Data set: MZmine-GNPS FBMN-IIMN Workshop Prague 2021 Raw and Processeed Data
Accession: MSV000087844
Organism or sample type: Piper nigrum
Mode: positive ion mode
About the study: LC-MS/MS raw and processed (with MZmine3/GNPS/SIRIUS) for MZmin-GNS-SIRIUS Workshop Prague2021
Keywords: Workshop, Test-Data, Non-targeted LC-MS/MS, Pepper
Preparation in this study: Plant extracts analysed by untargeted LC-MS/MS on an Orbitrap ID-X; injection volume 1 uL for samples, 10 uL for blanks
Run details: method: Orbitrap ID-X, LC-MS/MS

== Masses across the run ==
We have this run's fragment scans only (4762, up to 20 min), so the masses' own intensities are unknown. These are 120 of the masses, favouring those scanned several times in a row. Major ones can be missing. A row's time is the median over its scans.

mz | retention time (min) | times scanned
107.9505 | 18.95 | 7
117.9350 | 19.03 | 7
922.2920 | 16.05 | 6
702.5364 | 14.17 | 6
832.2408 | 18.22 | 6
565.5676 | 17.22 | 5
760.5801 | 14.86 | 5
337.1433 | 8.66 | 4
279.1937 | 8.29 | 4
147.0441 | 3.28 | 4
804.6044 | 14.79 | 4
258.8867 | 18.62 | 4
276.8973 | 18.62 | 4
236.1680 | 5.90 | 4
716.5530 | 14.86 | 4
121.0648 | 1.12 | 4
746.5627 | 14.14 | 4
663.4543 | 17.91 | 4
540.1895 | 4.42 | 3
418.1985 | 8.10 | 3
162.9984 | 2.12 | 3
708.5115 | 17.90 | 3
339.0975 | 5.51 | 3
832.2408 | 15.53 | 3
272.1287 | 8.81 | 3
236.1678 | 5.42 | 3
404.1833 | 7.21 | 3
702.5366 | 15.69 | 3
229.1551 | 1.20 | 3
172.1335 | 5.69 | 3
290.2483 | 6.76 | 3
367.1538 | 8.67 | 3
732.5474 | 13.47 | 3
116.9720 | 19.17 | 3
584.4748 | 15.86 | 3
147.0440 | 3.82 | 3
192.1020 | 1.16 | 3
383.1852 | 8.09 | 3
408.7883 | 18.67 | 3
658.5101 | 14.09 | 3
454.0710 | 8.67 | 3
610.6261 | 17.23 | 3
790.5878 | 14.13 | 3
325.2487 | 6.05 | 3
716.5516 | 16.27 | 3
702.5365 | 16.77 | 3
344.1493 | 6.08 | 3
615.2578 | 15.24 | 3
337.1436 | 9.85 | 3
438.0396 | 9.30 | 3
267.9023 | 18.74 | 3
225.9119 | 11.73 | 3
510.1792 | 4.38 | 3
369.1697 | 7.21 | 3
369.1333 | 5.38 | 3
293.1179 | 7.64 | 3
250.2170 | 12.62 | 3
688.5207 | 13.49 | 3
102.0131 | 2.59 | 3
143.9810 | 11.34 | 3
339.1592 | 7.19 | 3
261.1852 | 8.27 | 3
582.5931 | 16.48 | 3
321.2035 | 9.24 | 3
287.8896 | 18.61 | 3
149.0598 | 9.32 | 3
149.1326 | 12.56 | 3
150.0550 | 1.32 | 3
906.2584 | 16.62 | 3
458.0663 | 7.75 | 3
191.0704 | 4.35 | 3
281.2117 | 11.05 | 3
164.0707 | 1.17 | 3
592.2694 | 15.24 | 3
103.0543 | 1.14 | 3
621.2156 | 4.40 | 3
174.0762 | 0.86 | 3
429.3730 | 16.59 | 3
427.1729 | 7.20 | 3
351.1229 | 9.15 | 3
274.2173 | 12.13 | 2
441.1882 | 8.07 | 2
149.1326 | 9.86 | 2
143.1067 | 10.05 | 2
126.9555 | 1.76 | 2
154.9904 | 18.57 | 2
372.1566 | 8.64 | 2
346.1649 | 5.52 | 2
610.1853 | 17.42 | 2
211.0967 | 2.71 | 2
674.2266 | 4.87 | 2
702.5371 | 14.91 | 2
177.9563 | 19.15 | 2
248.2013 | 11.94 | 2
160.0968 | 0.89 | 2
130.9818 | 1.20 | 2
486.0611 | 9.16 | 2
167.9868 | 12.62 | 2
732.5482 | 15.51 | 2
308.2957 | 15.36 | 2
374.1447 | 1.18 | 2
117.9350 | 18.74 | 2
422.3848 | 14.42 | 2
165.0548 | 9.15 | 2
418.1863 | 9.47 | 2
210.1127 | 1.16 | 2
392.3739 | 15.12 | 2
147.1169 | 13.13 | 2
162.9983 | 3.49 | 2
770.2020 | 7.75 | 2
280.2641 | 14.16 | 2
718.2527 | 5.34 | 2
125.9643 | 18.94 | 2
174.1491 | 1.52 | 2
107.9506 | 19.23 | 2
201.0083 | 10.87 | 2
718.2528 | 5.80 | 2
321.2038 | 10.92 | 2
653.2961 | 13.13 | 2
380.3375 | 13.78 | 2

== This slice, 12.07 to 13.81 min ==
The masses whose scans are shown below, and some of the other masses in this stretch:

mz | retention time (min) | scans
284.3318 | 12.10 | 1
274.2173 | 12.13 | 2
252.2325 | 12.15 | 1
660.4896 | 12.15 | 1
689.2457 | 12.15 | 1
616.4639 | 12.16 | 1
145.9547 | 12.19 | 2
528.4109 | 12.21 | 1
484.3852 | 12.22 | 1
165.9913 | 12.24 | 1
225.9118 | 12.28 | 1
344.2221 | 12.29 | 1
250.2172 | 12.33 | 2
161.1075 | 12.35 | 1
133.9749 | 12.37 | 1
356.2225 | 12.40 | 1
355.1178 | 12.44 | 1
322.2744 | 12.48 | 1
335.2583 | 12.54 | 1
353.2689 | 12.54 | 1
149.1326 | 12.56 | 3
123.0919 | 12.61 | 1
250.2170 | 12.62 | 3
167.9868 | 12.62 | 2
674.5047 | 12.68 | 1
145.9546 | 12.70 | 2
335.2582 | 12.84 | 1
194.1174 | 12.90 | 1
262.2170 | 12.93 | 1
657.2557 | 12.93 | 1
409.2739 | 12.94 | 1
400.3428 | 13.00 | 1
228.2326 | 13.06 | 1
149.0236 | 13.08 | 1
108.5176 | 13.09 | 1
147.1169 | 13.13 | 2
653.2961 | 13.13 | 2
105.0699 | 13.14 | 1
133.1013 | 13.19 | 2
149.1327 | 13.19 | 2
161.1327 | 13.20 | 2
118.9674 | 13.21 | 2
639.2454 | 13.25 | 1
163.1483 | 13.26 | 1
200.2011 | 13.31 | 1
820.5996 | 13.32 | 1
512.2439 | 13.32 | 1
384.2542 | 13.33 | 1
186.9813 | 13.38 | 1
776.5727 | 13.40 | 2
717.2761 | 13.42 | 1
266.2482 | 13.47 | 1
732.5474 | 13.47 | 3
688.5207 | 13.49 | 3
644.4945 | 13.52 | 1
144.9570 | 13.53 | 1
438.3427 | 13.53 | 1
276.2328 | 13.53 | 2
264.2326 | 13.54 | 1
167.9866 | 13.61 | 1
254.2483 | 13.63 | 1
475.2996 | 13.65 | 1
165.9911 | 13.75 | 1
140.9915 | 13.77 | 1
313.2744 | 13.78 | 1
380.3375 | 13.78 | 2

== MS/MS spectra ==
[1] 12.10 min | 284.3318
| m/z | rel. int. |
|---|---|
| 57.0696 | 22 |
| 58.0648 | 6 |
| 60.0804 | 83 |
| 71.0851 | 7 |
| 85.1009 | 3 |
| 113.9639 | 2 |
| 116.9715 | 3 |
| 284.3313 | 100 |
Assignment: Likely formula C19H42N ([M]+, ion C19H42N+). (p = 1.00). Likely class: Organonitrogen compounds.
Assigned peaks: 57.0696 = C4H9+ | 58.0648 = C3H8N+ | 60.0804 = C3H10N+ | 71.0851 = C5H11+ | 284.3313 = precursor
Chance of each structure for C19H42N [M]+: cetrimonium, CCCCCCCCCCCCCCCC[N+](C)(C)C, p=0.18 | none of these, p=0.82

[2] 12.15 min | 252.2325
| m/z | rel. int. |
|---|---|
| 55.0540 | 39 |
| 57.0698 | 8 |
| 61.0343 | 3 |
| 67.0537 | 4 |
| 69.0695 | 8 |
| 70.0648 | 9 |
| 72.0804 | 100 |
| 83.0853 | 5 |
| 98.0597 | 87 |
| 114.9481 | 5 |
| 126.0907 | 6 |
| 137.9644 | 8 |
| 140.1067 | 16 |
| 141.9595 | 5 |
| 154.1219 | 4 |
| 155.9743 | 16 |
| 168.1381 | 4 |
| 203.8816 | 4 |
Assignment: Composition C16H30NO+; not identified further. (p = 1.00). Likely class: Pyrrolidines.
Assigned peaks: 55.0540 = C4H7+ | 57.0698 = C4H9+ | 69.0695 = C5H9+ | 70.0648 = C4H8N+ | 72.0804 = C4H10N+ | 83.0853 = C6H11+ | 98.0597 = C5H8NO+ | 126.0907 = C7H12NO+ | 140.1067 = C8H14NO+ | 154.1219 = C9H16NO+ | 168.1381 = C10H18NO+

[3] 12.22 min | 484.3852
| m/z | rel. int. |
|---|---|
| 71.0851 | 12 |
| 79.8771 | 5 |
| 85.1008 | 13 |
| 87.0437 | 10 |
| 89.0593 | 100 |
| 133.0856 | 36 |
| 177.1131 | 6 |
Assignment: Likely formula C24H50O8 ([M+NH4]+, ion C24H54NO8+). (p = 0.95). Likely class: Organooxygen compounds.
Assigned peaks: 71.0851 = C5H11+ | 85.1008 = C6H13+ | 87.0437 = C4H7O2+ | 89.0593 = C4H9O2+ | 133.0856 = C6H13O3+
Chance of each structure for C24H50O8 [M+NH4]+: CCCCCCCCCCOCCOCCOCCOCCOCCOCCOCCO, p=0.49 | CC(C)CCCCCCCOCCOCCOCCOCCOCCOCCOCCO, p=0.04 | none of these, p=0.47

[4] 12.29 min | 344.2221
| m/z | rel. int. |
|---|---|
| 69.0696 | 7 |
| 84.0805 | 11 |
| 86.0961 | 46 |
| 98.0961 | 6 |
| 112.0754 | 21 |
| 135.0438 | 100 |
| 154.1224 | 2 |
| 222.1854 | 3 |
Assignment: [M+H]+, C21H29NO3, O=C(CCCCCCC=Cc1ccc2c(c1)OCO2)N1CCCCC1, Piperolein B [level 2]. (Organoheterocyclic compounds / Benzodioxoles).
Assigned peaks: 69.0696 = C5H9+ | 84.0805 = C5H10N+ tetrahydropyridinium (piperidine type) | 86.0961 = C5H12N+ | 98.0961 = C6H12N+ | 112.0754 = C6H10NO+ | 135.0438 = C8H7O2+ | 154.1224 = C9H16NO+ | 222.1854 = C14H24NO+

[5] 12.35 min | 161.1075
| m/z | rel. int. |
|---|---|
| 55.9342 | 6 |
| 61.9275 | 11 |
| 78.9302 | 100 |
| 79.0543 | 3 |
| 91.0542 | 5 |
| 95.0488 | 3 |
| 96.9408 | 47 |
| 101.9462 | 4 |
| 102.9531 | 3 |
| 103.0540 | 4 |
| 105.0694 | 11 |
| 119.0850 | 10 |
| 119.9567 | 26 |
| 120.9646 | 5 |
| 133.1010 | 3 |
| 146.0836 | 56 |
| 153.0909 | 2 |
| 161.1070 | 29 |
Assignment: Likely formula C10H12N2 ([M+H]+, ion C10H13N2+). Much of the strong signal is not assigned to this ion.

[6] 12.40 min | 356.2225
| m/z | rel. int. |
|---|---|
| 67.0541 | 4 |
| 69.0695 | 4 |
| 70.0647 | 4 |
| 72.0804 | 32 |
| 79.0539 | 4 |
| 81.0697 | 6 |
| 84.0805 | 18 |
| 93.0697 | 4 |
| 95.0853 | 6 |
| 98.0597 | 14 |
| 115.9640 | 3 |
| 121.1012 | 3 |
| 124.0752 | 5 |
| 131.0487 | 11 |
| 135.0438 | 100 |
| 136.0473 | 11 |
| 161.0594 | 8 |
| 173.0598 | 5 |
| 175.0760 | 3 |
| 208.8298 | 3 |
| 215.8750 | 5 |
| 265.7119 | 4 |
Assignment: Composition C22H30NO3+; not identified further. (p = 1.00). Likely class: Benzodioxoles.
Assigned peaks: 67.0541 = C5H7+ | 70.0647 = C4H8N+ | 72.0804 = C4H10N+ | 79.0539 = C6H7+ | 81.0697 = C6H9+ | 84.0805 = C5H10N+ | 95.0853 = C7H11+ | 98.0597 = C5H8NO+ | 124.0752 = C7H10NO+ | 131.0487 = C9H7O+ | 135.0438 = C8H7O2+ | 161.0594 = C10H9O2+ | 173.0598 = C11H9O2+

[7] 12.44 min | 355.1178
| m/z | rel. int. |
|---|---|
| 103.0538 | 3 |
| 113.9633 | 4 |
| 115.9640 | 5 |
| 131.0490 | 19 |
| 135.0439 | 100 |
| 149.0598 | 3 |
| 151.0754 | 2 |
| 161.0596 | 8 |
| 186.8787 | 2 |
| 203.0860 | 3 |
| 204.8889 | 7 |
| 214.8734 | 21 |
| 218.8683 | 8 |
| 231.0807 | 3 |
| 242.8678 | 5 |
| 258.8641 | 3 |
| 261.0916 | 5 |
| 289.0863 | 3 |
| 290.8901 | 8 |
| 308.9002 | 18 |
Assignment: Tentatively Hinokinin, O=C1OCC(Cc2ccc3c(c2)OCO3)C1Cc1ccc2c(c1)OCO2 or a related isomer (C20H18O6, [M+H]+). (p = 0.53). Likely class: Furanoid lignans.
Assigned peaks: 131.0490 = C9H7O+ | 135.0439 = C8H7O2+ | 161.0596 = C10H9O2+
Chance of each structure for C20H18O6 [M+H]+: Hinokinin, O=C1OCC(Cc2ccc3c(c2)OCO3)C1Cc1ccc2c(c1)OCO2, p=0.36 | none of these, p=0.64

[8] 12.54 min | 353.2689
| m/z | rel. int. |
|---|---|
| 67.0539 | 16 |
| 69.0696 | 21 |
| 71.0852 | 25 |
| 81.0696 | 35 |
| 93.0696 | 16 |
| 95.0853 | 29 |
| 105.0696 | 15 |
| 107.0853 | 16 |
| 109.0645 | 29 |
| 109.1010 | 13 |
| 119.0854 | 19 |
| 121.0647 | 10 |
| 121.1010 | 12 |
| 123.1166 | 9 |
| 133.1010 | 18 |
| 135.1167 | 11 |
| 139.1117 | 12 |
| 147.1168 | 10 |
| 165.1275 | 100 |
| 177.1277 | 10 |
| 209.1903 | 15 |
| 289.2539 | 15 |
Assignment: Likely formula C21H36O4 ([M+H]+, ion C21H37O4+). (p = 0.95).
Assigned peaks: 67.0539 = C5H7+ | 69.0696 = C5H9+ | 71.0852 = C5H11+ | 81.0696 = C6H9+ | 93.0696 = C7H9+ | 95.0853 = C7H11+ | 105.0696 = C8H9+ | 107.0853 = C8H11+ | 109.0645 = C7H9O+ | 109.1010 = C8H13+ | 119.0854 = C9H11+ | 121.0647 = C8H9O+ | 121.1010 = C9H13+ | 123.1166 = C9H15+ | 133.1010 = C10H13+ | 135.1167 = C10H15+ | 139.1117 = C9H15O+ | 147.1168 = C11H15+ | 165.1275 = C11H17O+ | 177.1277 = C12H17O+ | 209.1903 = C14H25O+

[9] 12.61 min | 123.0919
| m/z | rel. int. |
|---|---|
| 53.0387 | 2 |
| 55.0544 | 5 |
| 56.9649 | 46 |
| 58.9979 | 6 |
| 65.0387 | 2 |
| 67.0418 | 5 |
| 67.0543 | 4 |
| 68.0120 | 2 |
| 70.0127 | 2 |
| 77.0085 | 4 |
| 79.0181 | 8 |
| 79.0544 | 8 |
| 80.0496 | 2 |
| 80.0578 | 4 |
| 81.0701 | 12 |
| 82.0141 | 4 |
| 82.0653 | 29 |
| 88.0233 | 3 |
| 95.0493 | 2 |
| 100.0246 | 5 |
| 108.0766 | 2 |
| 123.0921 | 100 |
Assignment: Small ions: 82.0653 C5H8N+, 81.0701 C6H9+, 80.0496 C5H6N+, 79.0544 C6H7+, 67.0543 C5H7+, 55.0544 C4H7+.

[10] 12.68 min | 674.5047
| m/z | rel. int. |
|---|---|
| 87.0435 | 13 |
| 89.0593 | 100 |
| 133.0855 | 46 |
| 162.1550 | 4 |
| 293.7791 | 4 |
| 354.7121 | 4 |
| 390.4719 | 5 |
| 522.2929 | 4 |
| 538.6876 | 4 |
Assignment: Likely formula C33H68O12 ([M+NH4]+, ion C33H72NO12+). (p = 0.91). Likely class: Organooxygen compounds.
Assigned peaks: 87.0435 = C4H7O2+ | 89.0593 = C4H9O2+ | 133.0855 = C6H13O3+
Chance of each structure for C33H68O12 [M+NH4]+: CCCCCCCCCCCOCCOCCOCCOCCOCCOCCOCCOCCOCCOCCOCCO, p=0.26 | CCCCCCCCCC(C)OCCOCCOCCOCCOCCOCCOCCOCCOCCOCCOCCO (in silico), p=0.04 | none of these, p=0.70

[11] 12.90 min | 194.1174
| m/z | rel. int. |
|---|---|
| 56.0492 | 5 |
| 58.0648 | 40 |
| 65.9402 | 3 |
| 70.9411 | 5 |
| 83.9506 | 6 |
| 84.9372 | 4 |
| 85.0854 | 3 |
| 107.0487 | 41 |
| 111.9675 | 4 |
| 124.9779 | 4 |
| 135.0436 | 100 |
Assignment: Tentatively (4-carboxyphenyl)methyl-trimethylazanium, C[N+](C)(C)Cc1ccc(C(=O)O)cc1 or a related isomer (C11H16NO2, [M]+). (p = 0.52).
Assigned peaks: 56.0492 = C3H6N+ | 58.0648 = C3H8N+ | 107.0487 = C7H7O+ | 135.0436 = C8H7O2+
Chance of each structure for C11H16NO2 [M]+: (4-carboxyphenyl)methyl-trimethylazanium, C[N+](C)(C)Cc1ccc(C(=O)O)cc1, p=0.34 | (3-carboxyphenyl)methyl-trimethylazanium, C[N+](C)(C)Cc1cccc(C(=O)O)c1, p=0.06 | none of these, p=0.60

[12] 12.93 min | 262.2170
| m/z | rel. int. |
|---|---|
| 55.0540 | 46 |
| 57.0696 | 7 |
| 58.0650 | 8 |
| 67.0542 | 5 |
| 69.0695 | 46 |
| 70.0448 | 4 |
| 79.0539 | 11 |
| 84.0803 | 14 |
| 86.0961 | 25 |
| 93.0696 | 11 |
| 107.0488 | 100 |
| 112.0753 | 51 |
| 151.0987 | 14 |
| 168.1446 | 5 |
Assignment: Composition C17H28NO+; not identified further. (p = 0.98). Likely class: Piperidines.
Assigned peaks: 55.0540 = C4H7+ | 57.0696 = C4H9+ | 58.0650 = C3H8N+ | 67.0542 = C5H7+ | 69.0695 = C5H9+ | 79.0539 = C6H7+ | 84.0803 = C5H10N+ | 86.0961 = C5H12N+ | 93.0696 = C7H9+ | 107.0488 = C7H7O+ | 112.0753 = C6H10NO+ | 151.0987 = C9H13NO+•

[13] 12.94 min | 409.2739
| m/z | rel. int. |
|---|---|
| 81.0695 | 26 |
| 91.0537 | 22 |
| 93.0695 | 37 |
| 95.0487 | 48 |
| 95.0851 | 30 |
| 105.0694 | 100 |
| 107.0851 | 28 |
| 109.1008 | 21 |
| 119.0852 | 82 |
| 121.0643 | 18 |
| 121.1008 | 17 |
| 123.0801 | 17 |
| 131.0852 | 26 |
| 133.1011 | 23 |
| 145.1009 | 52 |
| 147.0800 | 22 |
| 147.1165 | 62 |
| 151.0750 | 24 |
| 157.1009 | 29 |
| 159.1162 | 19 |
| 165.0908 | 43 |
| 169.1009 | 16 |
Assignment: Likely formula C27H36O3 ([M+H]+, ion C27H37O3+). (p = 0.81).
Assigned peaks: 81.0695 = C6H9+ | 91.0537 = C7H7+ | 93.0695 = C7H9+ | 95.0487 = C6H7O+ | 95.0851 = C7H11+ | 105.0694 = C8H9+ | 107.0851 = C8H11+ | 109.1008 = C8H13+ | 119.0852 = C9H11+ | 121.0643 = C8H9O+ | 121.1008 = C9H13+ | 123.0801 = C8H11O+ | 131.0852 = C10H11+ | 133.1011 = C10H13+ | 145.1009 = C11H13+ | 147.0800 = C10H11O+ | 147.1165 = C11H15+ | 151.0750 = C9H11O2+ | 157.1009 = C12H13+ | 159.1162 = C12H15+ | 165.0908 = C10H13O2+ | 169.1009 = C13H13+
Chance of each structure for C27H36O3 [M+H]+: Apo-10'-violaxanthal, CC(C=CC=O)=CC=CC=C(C)C=CC=C(C)C=CC12OC1(C)CC(O)CC2(C)C, p=0.23 | CC(C=CC=O)=CC=CC=C(C)C=CC=C(C)C1C=C2C(C)(C)CC(O)CC2(C)O1 (in silico), p=0.05 | CC(=O)CCCC(C)(C)C(=O)C=CC(C)=CC=CC(C)=CC=CC=C(C)C=CC=O, p=0.03 | none of these, p=0.69

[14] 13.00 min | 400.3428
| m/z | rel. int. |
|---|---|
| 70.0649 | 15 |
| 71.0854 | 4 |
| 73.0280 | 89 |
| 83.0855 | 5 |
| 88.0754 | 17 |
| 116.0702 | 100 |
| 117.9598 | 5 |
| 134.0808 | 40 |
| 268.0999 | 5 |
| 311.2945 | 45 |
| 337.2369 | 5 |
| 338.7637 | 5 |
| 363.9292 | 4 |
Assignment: Composition C23H46NO4+; not identified further. (p = 1.00). Likely class: Fatty Acyls.
Assigned peaks: 70.0649 = C4H8N+ | 71.0854 = C5H11+ | 73.0280 = C3H5O2+ | 83.0855 = C6H11+ | 88.0754 = C4H10NO+ | 116.0702 = C5H10NO2+ | 134.0808 = C5H12NO3+ | 311.2945 = C20H39O2+

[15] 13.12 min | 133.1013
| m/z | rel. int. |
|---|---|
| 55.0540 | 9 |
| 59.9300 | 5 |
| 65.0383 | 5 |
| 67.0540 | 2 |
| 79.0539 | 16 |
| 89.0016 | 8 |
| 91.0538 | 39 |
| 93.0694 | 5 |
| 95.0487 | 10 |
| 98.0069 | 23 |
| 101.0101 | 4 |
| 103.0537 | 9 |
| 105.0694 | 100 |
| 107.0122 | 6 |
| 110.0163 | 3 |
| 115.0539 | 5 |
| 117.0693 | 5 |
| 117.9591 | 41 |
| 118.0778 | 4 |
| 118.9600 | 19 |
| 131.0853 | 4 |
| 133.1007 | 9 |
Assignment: Composition C10H13+; not identified further. A better scan would help confirm this. (p = 0.98).
Assigned peaks: 55.0540 = C4H7+ | 65.0383 = C5H5+ | 79.0539 = C6H7+ | 91.0538 = C7H7+ | 93.0694 = C7H9+ | 103.0537 = C8H7+ | 105.0694 = C8H9+ | 117.0693 = C9H9+ | 133.1007 = precursor

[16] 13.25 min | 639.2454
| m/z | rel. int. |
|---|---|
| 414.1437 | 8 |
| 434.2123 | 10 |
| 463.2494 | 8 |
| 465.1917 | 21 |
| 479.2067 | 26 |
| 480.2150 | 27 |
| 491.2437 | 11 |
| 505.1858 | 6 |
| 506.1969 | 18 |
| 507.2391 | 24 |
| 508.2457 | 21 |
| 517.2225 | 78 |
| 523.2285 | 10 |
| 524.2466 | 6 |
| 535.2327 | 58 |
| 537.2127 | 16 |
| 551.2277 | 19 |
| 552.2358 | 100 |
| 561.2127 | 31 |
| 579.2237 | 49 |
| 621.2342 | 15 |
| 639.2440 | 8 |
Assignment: Likely formula C35H34N4O8 ([M+H]+, ion C35H35N4O8+). (p = 0.94). Likely class: Tetrapyrroles and derivatives.
Assigned peaks: 414.1437 = C24H20N3O4+ | 465.1917 = C28H25N4O3+ | 480.2150 = C31H30NO4+ | 491.2437 = C31H31N4O2+ | 506.1969 = C32H28NO5+ | 508.2457 = C33H34NO4+ | 537.2127 = C31H29N4O5+ | 551.2277 = C32H31N4O5+ | 552.2358 = C34H34NO6+ | 561.2127 = C33H29N4O5+ | 621.2342 = C35H33N4O7+ | 639.2440 = precursor

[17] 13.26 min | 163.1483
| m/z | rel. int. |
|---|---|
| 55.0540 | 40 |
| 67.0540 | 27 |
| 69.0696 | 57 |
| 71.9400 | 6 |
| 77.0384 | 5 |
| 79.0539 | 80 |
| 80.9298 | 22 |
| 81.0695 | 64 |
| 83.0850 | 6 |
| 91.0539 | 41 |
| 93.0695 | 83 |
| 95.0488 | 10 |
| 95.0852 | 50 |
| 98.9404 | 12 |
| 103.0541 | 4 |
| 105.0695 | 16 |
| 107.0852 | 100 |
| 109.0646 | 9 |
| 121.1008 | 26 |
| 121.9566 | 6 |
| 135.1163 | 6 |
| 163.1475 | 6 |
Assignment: Composition C12H19+; not identified further. (p = 0.99).
Assigned peaks: 55.0540 = C4H7+ | 67.0540 = C5H7+ | 69.0696 = C5H9+ | 77.0384 = C6H5+ | 79.0539 = C6H7+ | 81.0695 = C6H9+ | 83.0850 = C6H11+ | 91.0539 = C7H7+ | 93.0695 = C7H9+ | 95.0852 = C7H11+ | 105.0695 = C8H9+ | 107.0852 = C8H11+ | 121.1008 = C9H13+ | 135.1163 = C10H15+ | 163.1475 = precursor

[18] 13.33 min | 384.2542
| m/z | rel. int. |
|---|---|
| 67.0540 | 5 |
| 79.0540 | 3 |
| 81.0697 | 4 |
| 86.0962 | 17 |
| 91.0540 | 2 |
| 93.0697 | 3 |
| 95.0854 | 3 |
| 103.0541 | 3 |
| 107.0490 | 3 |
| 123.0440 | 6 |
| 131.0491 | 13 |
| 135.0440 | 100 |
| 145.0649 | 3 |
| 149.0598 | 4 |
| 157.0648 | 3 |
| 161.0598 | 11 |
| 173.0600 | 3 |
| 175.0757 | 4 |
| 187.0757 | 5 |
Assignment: Neutral formula C24H33NO3 ([M+H]+); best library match guineensine, SMILES CC(C)CNC(=O)C=CC=CCCCCCCC=Cc1ccc2c(c1)OCO2. The spectrum does not place double bonds or branches. (Organoheterocyclic compounds > Benzodioxoles).
Assigned peaks: 67.0540 = C5H7+ | 79.0540 = C6H7+ | 81.0697 = C6H9+ | 86.0962 = C5H12N+ | 91.0540 = C7H7+ | 93.0697 = C7H9+ | 95.0854 = C7H11+ | 103.0541 = C8H7+ | 107.0490 = C7H7O+ | 123.0440 = C7H7O2+ | 131.0491 = C9H7O+ | 135.0440 = C8H7O2+ | 145.0649 = C10H9O+ | 149.0598 = C9H9O2+ | 161.0598 = C10H9O2+ | 173.0600 = C11H9O2+ | 175.0757 = C11H11O2+ | 187.0757 = C12H11O2+

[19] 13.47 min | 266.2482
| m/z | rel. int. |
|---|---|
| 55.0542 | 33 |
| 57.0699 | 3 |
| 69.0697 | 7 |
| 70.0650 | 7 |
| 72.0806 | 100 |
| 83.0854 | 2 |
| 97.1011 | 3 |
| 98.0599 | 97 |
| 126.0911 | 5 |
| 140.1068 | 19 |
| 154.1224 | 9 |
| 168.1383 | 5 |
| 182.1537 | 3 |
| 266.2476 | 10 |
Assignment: Composition C17H32NO+; not identified further. (p = 1.00). Likely class: Pyrrolidines.
Assigned peaks: 55.0542 = C4H7+ | 69.0697 = C5H9+ | 70.0650 = C4H8N+ | 72.0806 = C4H10N+ | 98.0599 = C5H8NO+ | 126.0911 = C7H12NO+ | 140.1068 = C8H14NO+ | 154.1224 = C9H16NO+ | 168.1383 = C10H18NO+ | 266.2476 = precursor

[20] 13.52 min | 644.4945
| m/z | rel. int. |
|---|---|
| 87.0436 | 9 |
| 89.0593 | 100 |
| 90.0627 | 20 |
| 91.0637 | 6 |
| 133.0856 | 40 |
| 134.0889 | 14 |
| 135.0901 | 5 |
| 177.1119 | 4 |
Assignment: Likely formula C32H66O11 ([M+NH4]+, ion C32H70NO11+). (p = 0.85). Likely class: Organooxygen compounds.
Assigned peaks: 87.0436 = C4H7O2+ | 89.0593 = C4H9O2+ | 133.0856 = C6H13O3+
Chance of each structure for C32H66O11 [M+NH4]+: CCCCCCCCCCCCOCCOCCOCCOCCOCCOCCOCCOCCOCCOCCO, p=0.20 | CC(C)CC(C)CC(CC(C)C)OCCOCCOCCOCCOCCOCCOCCOCCOCCOCCO, p=0.06 | CCCCCCCCCCC(C)OCCOCCOCCOCCOCCOCCOCCOCCOCCOCCO (in silico), p=0.04 | none of these, p=0.70

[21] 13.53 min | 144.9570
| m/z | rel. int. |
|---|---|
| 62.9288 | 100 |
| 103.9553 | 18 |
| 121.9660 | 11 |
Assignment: Reads as inorganic or metal-containing ion. (p = 0.80)

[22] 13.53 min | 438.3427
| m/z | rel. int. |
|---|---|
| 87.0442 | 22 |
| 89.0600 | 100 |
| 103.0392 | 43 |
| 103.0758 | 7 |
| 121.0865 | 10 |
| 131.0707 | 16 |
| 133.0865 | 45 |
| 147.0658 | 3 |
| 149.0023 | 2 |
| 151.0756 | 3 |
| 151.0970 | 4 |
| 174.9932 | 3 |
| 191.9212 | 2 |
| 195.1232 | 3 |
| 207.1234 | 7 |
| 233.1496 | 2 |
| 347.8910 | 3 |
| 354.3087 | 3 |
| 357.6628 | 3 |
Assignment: Likely formula C22H44O7 ([M+NH4]+, ion C22H48NO7+). (p = 0.95). Likely class: Carboxylic acids and derivatives.
Assigned peaks: 87.0442 = C4H7O2+ | 89.0600 = C4H9O2+ | 103.0392 = C4H7O3+ | 103.0758 = C5H11O2+ | 121.0865 = C5H13O3+ | 131.0707 = C6H11O3+ | 133.0865 = C6H13O3+ | 151.0970 = C6H15O4+
Chance of each structure for C22H44O7 [M+NH4]+: CCCCCCCCCCCCOC(=O)COCCOCCOCCOCCO (in silico), p=0.12 | 3,6,9,12,15-Pentaoxaheptacosanoicacid, CCCCCCCCCCCCOCCOCCOCCOCCOCC(=O)O, p=0.05 | none of these, p=0.83

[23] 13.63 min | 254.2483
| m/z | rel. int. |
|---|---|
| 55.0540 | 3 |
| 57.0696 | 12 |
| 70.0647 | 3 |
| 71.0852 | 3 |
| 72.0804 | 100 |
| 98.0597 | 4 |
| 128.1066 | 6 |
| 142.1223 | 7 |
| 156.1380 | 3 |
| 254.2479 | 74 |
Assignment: Composition C16H32NO+; not identified further. (p = 1.00). Likely class: Pyrrolidines.
Assigned peaks: 57.0696 = C4H9+ | 72.0804 = C4H10N+ | 128.1066 = C7H14NO+ | 142.1223 = C8H16NO+ | 254.2479 = precursor

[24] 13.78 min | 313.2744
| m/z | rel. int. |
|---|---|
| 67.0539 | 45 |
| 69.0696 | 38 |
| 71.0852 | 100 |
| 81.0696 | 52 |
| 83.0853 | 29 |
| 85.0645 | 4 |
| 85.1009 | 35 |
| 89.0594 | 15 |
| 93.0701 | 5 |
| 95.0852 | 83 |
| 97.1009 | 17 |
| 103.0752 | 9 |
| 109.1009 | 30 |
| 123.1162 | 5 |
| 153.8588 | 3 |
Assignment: Composition C19H37O3+; not identified further. (p = 1.00). Likely class: Glycerolipids.
Assigned peaks: 67.0539 = C5H7+ | 69.0696 = C5H9+ | 71.0852 = C5H11+ | 81.0696 = C6H9+ | 83.0853 = C6H11+ | 85.0645 = C5H9O+ | 85.1009 = C6H13+ | 93.0701 = C7H9+ | 95.0852 = C7H11+ | 97.1009 = C7H13+ | 103.0752 = C5H11O2+ | 109.1009 = C8H13+ | 123.1162 = C9H15+

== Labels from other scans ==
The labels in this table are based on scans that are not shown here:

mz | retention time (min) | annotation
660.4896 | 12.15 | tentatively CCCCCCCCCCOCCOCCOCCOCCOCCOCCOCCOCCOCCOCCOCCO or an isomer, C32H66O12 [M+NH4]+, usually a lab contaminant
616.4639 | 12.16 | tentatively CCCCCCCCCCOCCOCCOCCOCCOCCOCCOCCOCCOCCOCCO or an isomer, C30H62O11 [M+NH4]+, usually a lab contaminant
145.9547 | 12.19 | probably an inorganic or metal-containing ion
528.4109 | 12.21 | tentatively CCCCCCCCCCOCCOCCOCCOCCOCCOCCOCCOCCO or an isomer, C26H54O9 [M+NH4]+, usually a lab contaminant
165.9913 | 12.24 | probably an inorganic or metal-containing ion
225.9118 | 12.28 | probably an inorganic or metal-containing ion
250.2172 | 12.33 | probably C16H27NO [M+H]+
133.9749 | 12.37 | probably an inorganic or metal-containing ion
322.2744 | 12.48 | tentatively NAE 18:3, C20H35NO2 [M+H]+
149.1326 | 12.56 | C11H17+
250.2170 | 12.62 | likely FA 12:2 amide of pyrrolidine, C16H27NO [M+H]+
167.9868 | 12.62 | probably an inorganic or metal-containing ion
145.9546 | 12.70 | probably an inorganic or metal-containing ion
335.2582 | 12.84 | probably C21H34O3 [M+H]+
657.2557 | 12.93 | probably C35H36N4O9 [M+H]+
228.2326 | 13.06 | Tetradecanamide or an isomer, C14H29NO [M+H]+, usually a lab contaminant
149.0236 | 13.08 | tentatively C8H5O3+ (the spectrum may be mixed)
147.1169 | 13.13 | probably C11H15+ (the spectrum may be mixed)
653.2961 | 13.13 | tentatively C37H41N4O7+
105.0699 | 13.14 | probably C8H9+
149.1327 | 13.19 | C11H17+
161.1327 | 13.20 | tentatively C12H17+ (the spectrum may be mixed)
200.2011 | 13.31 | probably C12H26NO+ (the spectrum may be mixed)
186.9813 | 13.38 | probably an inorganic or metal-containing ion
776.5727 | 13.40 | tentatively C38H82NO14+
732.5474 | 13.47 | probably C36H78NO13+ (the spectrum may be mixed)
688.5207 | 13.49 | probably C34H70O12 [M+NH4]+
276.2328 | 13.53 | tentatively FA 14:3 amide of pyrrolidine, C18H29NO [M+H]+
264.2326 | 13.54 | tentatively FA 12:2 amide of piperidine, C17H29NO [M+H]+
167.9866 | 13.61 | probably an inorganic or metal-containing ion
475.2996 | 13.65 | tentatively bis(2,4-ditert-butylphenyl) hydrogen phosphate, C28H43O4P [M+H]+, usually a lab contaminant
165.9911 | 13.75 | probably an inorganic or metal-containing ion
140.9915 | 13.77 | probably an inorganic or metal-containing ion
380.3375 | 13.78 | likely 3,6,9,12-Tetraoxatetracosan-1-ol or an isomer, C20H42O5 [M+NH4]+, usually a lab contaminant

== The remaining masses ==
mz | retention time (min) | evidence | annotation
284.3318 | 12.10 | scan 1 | probably C19H42N [M]+
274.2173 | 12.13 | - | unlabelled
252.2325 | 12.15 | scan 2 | C16H30NO+
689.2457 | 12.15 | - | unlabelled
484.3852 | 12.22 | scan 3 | probably C24H50O8 [M+NH4]+
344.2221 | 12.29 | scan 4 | putatively Piperolein B, C21H29NO3 [M+H]+
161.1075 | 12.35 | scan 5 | probably C10H12N2 [M+H]+ (the spectrum may be mixed)
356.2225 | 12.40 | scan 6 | C22H30NO3+
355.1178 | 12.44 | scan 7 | tentatively Hinokinin or an isomer, C20H18O6 [M+H]+
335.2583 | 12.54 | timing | probably [M+H-H2O]+ of the molecule that gives 353.2689 (C21H36O4)
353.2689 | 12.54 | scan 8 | probably C21H36O4 [M+H]+
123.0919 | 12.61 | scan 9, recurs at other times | unlabelled (perhaps background, or a peak's tail)
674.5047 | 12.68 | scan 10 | probably C33H68O12 [M+NH4]+
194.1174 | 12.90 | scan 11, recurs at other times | tentatively (4-carboxyphenyl)methyl-trimethylazanium or an isomer, C11H16NO2 [M]+, usually a lab contaminant (perhaps background, or a peak's tail)
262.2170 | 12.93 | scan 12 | C17H28NO+
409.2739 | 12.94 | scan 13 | probably C27H36O3 [M+H]+
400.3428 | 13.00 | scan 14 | C23H46NO4+
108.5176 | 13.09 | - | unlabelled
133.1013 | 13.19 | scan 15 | probably C10H13+
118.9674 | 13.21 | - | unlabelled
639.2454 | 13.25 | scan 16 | probably C35H34N4O8 [M+H]+
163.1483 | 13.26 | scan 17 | C12H19+
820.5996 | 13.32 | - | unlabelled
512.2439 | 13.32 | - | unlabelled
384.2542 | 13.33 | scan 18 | putatively guineensine or an isomer, C24H33NO3 [M+H]+
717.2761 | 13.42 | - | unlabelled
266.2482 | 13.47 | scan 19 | C17H32NO+
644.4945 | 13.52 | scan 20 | probably C32H66O11 [M+NH4]+
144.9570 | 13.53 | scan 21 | probably an inorganic or metal-containing ion
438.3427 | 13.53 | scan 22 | probably C22H44O7 [M+NH4]+
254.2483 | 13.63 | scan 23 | C16H32NO+
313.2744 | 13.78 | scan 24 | C19H37O3+

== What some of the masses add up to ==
- At 12.54 min, 2 masses probably come from one molecule, C21H36O4: 353.2689 [M+H]+ and 335.2583 [M+H-H2O]+.